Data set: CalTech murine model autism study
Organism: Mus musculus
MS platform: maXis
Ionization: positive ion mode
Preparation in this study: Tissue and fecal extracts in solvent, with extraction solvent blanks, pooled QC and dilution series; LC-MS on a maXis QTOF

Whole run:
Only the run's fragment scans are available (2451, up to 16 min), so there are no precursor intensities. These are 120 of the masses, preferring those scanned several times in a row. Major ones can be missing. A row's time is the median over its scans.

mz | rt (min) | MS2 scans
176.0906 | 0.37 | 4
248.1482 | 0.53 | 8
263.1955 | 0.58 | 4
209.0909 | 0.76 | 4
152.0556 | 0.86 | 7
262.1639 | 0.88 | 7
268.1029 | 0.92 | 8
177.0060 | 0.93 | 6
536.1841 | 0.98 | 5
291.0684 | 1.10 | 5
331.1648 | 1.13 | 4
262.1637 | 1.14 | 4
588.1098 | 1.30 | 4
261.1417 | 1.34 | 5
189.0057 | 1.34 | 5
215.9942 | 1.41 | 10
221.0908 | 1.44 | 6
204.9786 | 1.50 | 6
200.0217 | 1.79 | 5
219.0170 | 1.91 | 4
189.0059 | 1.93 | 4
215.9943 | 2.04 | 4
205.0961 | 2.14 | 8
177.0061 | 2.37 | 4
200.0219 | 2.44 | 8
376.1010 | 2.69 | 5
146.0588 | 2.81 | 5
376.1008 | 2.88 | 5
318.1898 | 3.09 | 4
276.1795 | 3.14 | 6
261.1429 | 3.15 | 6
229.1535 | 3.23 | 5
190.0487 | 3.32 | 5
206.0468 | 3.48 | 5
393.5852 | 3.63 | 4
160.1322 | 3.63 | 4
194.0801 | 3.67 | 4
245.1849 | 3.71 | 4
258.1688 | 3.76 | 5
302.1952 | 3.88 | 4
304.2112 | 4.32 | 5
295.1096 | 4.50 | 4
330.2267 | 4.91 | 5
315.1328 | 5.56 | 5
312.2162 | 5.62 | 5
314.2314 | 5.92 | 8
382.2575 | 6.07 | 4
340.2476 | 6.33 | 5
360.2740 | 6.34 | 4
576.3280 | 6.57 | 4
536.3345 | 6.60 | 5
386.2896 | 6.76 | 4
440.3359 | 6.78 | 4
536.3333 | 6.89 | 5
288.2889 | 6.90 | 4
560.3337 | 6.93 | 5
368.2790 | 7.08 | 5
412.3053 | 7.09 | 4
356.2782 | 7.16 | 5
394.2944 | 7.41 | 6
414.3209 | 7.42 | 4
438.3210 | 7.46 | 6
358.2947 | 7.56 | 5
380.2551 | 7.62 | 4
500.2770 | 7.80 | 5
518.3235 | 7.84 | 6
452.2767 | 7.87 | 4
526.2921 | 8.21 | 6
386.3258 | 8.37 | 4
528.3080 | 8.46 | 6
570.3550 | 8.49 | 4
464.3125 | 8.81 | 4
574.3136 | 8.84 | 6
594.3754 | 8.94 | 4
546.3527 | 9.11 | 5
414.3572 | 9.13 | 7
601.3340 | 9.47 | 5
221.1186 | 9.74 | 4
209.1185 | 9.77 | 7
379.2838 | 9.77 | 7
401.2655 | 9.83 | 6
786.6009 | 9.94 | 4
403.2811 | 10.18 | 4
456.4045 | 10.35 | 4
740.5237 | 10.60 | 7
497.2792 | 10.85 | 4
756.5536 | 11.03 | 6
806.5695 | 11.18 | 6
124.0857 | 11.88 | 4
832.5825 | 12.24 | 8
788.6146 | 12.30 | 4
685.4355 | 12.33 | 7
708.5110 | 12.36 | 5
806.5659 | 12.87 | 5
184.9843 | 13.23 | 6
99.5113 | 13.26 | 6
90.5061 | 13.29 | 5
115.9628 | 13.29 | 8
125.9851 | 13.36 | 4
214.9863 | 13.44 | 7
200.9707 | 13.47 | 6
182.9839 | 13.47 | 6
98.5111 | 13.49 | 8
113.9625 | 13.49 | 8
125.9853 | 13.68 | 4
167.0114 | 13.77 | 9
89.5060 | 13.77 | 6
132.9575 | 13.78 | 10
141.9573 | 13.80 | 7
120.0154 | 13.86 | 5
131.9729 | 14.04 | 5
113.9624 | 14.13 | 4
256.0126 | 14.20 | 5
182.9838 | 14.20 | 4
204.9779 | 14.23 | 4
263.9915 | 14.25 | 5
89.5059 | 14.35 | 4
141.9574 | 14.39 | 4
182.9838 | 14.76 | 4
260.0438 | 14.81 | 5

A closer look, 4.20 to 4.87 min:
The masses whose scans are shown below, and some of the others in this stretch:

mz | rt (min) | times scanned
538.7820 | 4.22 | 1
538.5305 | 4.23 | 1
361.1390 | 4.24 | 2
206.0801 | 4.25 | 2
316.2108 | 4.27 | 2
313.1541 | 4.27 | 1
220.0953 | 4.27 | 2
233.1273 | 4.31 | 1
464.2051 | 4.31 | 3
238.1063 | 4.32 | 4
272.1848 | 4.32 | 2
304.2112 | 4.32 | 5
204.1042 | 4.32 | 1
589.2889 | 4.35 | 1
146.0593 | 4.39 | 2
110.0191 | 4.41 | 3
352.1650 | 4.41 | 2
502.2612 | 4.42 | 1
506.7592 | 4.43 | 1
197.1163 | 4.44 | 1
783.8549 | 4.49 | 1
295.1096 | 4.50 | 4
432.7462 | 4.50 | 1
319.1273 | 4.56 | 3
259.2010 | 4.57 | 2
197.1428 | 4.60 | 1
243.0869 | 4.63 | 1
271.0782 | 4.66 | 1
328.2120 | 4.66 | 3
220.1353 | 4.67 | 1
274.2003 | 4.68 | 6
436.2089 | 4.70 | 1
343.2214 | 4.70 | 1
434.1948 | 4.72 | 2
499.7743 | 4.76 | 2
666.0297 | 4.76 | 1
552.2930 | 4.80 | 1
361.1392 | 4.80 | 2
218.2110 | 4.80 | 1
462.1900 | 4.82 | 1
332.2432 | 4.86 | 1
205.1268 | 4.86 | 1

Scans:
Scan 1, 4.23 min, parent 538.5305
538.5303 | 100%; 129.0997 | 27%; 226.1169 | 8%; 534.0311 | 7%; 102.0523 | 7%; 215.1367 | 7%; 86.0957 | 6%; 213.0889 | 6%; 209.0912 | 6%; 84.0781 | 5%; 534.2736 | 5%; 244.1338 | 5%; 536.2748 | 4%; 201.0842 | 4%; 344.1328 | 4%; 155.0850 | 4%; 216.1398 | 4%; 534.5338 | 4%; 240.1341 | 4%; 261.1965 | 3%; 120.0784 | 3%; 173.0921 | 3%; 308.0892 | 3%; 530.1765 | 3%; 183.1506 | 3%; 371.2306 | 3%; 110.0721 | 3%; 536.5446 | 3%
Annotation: Fragments with one fitting formula: 155.0850 C12H11+, 86.0957 C5H12N+. Often a marker: 86.0957 (leucine or isoleucine immonium); isomers are possible.

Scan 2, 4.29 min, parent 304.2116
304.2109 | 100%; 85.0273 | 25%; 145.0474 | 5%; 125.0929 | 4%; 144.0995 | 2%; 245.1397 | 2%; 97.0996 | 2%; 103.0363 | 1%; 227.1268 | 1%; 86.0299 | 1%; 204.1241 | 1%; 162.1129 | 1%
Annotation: Level 3: CAR 8:0;O | C15H29NO5 | [M+H]+.
Peak assignments: m/z 85.0273 C4H5O2+; m/z 97.0996 C7H13+; m/z 144.0995 C7H14NO2+; m/z 145.0474 C6H9O4+; m/z 227.1268 C12H19O4+; m/z 304.2109 C15H30NO5+ precursor

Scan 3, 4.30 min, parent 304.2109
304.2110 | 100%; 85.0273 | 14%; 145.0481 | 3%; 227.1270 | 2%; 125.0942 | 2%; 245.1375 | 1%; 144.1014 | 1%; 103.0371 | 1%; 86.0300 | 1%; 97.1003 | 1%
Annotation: CAR 8:0;O, C15H29NO5, [M+H]+; acylcarnitine by its class-specific fragments.
Peak assignments: m/z 85.0273 C4H5O2+; m/z 103.0371 C4H7O3+; m/z 125.0942 C8H13O+; m/z 144.1014 C7H14NO2+; m/z 145.0481 C6H9O4+; m/z 227.1270 C12H19O4+; m/z 245.1375 C12H21O5+; m/z 304.2110 C15H30NO5+ precursor

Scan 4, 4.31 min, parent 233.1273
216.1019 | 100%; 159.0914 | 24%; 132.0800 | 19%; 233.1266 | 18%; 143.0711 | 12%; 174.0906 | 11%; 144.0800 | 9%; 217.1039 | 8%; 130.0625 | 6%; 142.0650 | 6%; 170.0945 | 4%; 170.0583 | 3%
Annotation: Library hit: Tryptophan ethyl ester; C13H16N2O2; [M+H]+; CCOC(=O)C(N)Cc1c[nH]c2ccccc12.
Peak assignments: m/z 132.0800 C9H10N+ (*Cc1c[nH]c2ccccc12); m/z 144.0800 C10H10N+; m/z 159.0914 C10H11N2+ tryptophan immonium; m/z 170.0583 C11H8NO+; m/z 174.0906 C11H12NO+; m/z 216.1019 C13H14NO2+; m/z 233.1266 C13H17N2O2+ precursor

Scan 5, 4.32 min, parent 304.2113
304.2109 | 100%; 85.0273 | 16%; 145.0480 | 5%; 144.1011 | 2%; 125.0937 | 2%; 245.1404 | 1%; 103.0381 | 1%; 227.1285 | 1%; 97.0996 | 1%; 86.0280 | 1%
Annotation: CAR 8:0;O, C15H29NO5, [M+H]+; acylcarnitine by its class-specific fragments.
Peak assignments: m/z 85.0273 C4H5O2+; m/z 97.0996 C7H13+; m/z 103.0381 C4H7O3+; m/z 125.0937 C8H13O+; m/z 144.1011 C7H14NO2+; m/z 145.0480 C6H9O4+; m/z 304.2109 C15H30NO5+ precursor

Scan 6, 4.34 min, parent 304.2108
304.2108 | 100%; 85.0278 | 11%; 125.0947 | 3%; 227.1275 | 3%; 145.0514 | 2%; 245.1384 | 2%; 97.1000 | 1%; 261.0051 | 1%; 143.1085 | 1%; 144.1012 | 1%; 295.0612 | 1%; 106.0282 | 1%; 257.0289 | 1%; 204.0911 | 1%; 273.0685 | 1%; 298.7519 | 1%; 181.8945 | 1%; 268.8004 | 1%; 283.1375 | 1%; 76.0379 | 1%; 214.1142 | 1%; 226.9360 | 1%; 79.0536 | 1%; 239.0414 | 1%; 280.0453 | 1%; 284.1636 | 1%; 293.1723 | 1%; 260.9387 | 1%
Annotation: Lipid: CAR 8:0;O (C15H29NO5, [M+H]+).
Peak assignments: m/z 76.0379 C2H6NO2+; m/z 79.0536 C6H7+; m/z 85.0278 C4H5O2+; m/z 97.1000 C7H13+; m/z 106.0282 C6H4NO+; m/z 125.0947 C8H13O+; m/z 144.1012 C7H14NO2+; m/z 227.1275 C12H19O4+; m/z 245.1384 C12H21O5+; m/z 304.2108 C15H30NO5+ precursor

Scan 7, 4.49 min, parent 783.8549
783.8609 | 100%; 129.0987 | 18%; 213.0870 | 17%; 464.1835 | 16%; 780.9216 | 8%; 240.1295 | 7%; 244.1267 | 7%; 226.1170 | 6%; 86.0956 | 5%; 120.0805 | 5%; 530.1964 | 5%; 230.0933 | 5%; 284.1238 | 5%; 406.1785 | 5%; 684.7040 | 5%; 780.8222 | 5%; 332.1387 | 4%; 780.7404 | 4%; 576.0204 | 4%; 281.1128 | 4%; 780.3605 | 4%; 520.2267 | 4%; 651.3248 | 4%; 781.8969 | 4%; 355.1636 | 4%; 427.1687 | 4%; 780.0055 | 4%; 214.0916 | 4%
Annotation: Fragments with one fitting formula: 120.0805 C8H10N+, 86.0956 C5H12N+. Often a marker: 120.0805 (phenylalanine immonium), 86.0956 (leucine or isoleucine immonium); isomers are possible.

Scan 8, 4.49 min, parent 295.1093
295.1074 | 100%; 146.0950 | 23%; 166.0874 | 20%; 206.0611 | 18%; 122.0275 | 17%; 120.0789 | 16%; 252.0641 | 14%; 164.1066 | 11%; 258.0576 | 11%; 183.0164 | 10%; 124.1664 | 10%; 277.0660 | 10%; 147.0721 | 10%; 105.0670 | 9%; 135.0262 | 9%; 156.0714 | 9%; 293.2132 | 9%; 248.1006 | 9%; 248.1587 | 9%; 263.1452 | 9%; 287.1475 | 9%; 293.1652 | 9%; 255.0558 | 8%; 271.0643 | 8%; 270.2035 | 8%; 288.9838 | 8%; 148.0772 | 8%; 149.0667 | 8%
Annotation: Tentative composition C14H19N2O3S+. This scan alone may not settle the call.

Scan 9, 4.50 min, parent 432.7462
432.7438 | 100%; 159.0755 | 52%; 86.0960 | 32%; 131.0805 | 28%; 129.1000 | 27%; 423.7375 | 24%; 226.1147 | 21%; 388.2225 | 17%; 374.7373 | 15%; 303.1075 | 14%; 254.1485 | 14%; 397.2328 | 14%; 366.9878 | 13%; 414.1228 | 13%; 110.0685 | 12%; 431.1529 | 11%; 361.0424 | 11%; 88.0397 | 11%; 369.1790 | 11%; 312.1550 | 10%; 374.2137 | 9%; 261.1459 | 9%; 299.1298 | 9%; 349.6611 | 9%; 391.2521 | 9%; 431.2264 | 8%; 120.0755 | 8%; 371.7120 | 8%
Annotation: Fragments with one fitting formula: 88.0397 C3H6NO2+, 86.0960 C5H12N+. Often a marker: 86.0960 (leucine or isoleucine immonium); isomers are possible.

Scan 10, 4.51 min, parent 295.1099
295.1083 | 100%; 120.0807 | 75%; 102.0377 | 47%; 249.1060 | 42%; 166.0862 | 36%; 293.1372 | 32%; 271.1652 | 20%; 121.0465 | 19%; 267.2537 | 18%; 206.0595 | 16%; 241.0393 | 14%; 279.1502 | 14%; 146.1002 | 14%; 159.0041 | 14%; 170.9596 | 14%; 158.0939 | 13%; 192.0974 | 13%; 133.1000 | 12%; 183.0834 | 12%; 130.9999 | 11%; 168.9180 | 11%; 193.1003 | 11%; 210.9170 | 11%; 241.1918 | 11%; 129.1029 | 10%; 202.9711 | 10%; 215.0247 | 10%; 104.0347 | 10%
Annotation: Tentative composition C14H19N2O3S+. This scan alone may not settle the call.

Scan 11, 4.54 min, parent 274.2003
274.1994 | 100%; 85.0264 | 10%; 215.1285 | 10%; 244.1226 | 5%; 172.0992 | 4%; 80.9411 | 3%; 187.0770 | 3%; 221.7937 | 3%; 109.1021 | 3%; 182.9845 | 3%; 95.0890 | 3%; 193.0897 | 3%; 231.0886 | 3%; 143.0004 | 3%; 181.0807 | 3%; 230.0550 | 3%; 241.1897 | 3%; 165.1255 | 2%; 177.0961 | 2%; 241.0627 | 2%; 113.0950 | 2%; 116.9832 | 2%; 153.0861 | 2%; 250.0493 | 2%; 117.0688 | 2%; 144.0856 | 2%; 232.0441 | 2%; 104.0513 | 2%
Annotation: A weak lead: CAR 7:0, C14H27NO4, [M+H]+.

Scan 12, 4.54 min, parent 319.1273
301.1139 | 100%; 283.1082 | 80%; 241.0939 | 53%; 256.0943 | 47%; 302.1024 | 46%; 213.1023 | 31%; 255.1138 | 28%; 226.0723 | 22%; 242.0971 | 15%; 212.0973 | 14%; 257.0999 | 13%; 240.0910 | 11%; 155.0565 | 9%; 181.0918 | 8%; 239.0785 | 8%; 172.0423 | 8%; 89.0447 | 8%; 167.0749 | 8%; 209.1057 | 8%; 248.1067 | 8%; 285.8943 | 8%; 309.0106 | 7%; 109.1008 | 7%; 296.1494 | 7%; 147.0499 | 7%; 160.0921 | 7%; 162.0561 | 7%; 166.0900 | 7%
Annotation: C16H19N2O5+; most likely C16H18N2O5 as [M+H]+. No structure assigned.
Peak assignments: m/z 109.1008 C8H13+; m/z 209.1057 C14H13N2+; m/z 213.1023 C13H13N2O+; m/z 239.0785 C14H11N2O2+; m/z 241.0939 C14H13N2O2+; m/z 256.0943 C15H14NO3+; m/z 283.1082 C16H15N2O3+; m/z 301.1139 C16H17N2O4+; m/z 302.1024 C16H16NO5+

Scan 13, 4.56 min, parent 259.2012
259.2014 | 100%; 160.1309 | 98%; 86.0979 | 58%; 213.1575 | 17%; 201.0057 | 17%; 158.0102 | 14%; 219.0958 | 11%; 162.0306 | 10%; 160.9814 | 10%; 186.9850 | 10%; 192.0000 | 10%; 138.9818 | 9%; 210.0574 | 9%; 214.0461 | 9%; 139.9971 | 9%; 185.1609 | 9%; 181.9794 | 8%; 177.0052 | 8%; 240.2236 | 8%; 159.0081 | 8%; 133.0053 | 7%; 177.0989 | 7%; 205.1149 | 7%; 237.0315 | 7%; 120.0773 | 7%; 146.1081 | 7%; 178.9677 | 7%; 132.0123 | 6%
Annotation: Composition C13H27N2O3+; not identified further. This scan alone may not settle the call.

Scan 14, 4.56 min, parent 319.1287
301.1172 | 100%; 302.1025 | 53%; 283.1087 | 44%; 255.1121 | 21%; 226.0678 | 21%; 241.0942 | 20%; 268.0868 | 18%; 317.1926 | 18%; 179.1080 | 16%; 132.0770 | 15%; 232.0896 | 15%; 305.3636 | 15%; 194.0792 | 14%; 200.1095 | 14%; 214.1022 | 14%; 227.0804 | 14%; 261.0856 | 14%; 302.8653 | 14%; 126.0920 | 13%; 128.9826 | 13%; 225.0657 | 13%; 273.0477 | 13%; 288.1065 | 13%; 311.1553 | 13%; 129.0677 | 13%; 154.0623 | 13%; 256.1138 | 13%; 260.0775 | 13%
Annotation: C16H19N2O5+; most likely C16H18N2O5 as [M+H]+. No structure assigned. This scan alone may not settle the call.
Peak assignments: m/z 129.0677 C10H9+; m/z 194.0792 C10H12NO3+; m/z 225.0657 C13H9N2O2+; m/z 226.0678 C10H12NO5+; m/z 227.0804 C13H11N2O2+; m/z 241.0942 C14H13N2O2+; m/z 255.1121 C15H15N2O2+; m/z 261.0856 C13H13N2O4+; m/z 301.1172 C16H17N2O4+; m/z 302.1025 C16H16NO5+
Structure candidates for C16H18N2O5 [M+H]+, most likely first: C=CC1=C(C)C(=O)NC1(O)C=C1NC(=O)C(CCC(=O)O)=C1C, p=17%; C=CC1=C(C)C(=O)NC1=CC1(O)NC(=O)C(CCC(=O)O)=C1C, p=7%; C=CC1=C(C)C(O)(C=C2NC(=O)C(CCC(=O)O)=C2C)NC1=O, p=5%; not listed, p=71%

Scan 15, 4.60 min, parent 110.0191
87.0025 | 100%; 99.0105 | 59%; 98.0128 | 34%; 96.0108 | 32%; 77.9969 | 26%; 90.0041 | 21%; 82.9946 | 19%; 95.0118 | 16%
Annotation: Likely inorganic or metal-containing ion.

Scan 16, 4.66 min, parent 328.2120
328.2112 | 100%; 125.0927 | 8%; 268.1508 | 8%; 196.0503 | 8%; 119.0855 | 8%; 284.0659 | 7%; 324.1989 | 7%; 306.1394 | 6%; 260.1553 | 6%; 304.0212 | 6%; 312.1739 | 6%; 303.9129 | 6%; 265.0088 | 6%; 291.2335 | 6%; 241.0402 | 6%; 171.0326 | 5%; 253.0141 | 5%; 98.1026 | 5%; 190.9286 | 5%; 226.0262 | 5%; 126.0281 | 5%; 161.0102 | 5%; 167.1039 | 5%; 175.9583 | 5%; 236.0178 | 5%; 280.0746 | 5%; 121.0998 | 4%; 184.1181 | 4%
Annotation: Tentative composition C17H30NO5+. This scan alone may not settle the call.

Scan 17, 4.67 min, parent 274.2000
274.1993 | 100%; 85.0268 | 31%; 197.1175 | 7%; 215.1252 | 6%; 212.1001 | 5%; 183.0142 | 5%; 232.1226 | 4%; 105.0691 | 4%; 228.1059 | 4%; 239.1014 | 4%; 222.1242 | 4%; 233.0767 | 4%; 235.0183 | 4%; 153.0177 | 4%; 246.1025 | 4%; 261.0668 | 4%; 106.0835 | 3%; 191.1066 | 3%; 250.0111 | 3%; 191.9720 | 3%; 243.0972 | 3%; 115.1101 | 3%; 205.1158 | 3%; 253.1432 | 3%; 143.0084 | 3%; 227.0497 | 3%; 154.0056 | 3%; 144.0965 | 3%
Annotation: Tentative composition C14H28NO4+.

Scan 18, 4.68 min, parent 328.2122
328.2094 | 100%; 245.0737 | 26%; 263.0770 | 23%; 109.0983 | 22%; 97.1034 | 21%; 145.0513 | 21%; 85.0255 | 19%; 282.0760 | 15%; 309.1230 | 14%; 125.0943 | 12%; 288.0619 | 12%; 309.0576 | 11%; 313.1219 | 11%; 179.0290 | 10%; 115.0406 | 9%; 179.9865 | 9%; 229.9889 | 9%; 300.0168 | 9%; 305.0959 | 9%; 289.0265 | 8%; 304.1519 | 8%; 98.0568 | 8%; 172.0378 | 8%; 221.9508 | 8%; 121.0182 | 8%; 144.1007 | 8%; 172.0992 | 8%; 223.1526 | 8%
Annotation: Tentative composition C17H30NO5+. This scan alone may not settle the call. Some main peaks are unassigned, so the spectrum may be mixed.

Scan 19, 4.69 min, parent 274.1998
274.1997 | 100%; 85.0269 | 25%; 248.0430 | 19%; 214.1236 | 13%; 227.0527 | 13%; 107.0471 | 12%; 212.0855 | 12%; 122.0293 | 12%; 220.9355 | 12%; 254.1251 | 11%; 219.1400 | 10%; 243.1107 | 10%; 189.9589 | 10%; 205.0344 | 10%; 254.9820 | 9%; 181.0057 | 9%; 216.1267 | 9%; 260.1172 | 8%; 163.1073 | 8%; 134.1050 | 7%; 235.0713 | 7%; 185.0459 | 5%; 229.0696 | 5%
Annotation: Composition C14H28NO4+; not identified further. This scan alone may not settle the call.

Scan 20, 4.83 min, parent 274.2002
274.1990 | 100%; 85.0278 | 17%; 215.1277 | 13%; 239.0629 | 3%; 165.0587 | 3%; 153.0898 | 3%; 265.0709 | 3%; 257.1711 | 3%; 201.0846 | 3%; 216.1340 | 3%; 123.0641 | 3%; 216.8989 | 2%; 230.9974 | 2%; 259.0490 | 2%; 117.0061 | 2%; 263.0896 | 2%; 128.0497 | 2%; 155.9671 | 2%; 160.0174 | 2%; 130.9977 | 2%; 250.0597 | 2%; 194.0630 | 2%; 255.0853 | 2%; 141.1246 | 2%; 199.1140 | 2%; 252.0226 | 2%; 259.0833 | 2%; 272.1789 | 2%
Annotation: Tentative composition C14H28NO4+. This scan alone may not settle the call.

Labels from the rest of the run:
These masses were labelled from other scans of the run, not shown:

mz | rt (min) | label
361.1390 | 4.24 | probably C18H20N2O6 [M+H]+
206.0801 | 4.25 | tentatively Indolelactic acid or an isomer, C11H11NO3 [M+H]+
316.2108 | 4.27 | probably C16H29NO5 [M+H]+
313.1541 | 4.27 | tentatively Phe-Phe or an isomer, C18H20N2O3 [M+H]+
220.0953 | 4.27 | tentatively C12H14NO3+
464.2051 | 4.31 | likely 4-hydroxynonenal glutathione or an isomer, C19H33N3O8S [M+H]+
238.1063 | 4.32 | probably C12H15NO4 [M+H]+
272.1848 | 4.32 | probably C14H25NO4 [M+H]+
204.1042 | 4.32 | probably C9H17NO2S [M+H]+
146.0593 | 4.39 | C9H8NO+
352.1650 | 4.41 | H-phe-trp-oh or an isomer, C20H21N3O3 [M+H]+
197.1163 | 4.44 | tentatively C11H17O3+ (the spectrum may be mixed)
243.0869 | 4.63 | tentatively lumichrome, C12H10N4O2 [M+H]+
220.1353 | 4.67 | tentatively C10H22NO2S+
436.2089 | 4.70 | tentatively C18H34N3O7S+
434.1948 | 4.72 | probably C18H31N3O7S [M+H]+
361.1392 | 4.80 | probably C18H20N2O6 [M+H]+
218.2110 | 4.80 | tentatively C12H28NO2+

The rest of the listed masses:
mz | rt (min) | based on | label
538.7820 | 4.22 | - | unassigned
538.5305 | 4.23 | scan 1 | unassigned
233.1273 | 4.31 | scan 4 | putatively Tryptophan ethyl ester, C13H16N2O2 [M+H]+
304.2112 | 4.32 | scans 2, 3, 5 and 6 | CAR 8:0;O, C15H29NO5 [M+H]+
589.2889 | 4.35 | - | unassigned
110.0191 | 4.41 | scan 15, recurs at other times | probably an inorganic or metal-containing ion (perhaps background, or a peak's tail)
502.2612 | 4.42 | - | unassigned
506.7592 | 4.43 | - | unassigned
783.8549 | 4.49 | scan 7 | unassigned
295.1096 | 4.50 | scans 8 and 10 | tentatively C14H19N2O3S+
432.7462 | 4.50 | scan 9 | unassigned
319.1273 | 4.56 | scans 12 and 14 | probably C16H18N2O5 [M+H]+
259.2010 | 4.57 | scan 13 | probably C13H27N2O3+
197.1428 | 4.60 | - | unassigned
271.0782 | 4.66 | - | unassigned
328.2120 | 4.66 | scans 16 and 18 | tentatively C17H30NO5+
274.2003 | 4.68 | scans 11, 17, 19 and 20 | tentatively CAR 7:0, C14H27NO4 [M+H]+
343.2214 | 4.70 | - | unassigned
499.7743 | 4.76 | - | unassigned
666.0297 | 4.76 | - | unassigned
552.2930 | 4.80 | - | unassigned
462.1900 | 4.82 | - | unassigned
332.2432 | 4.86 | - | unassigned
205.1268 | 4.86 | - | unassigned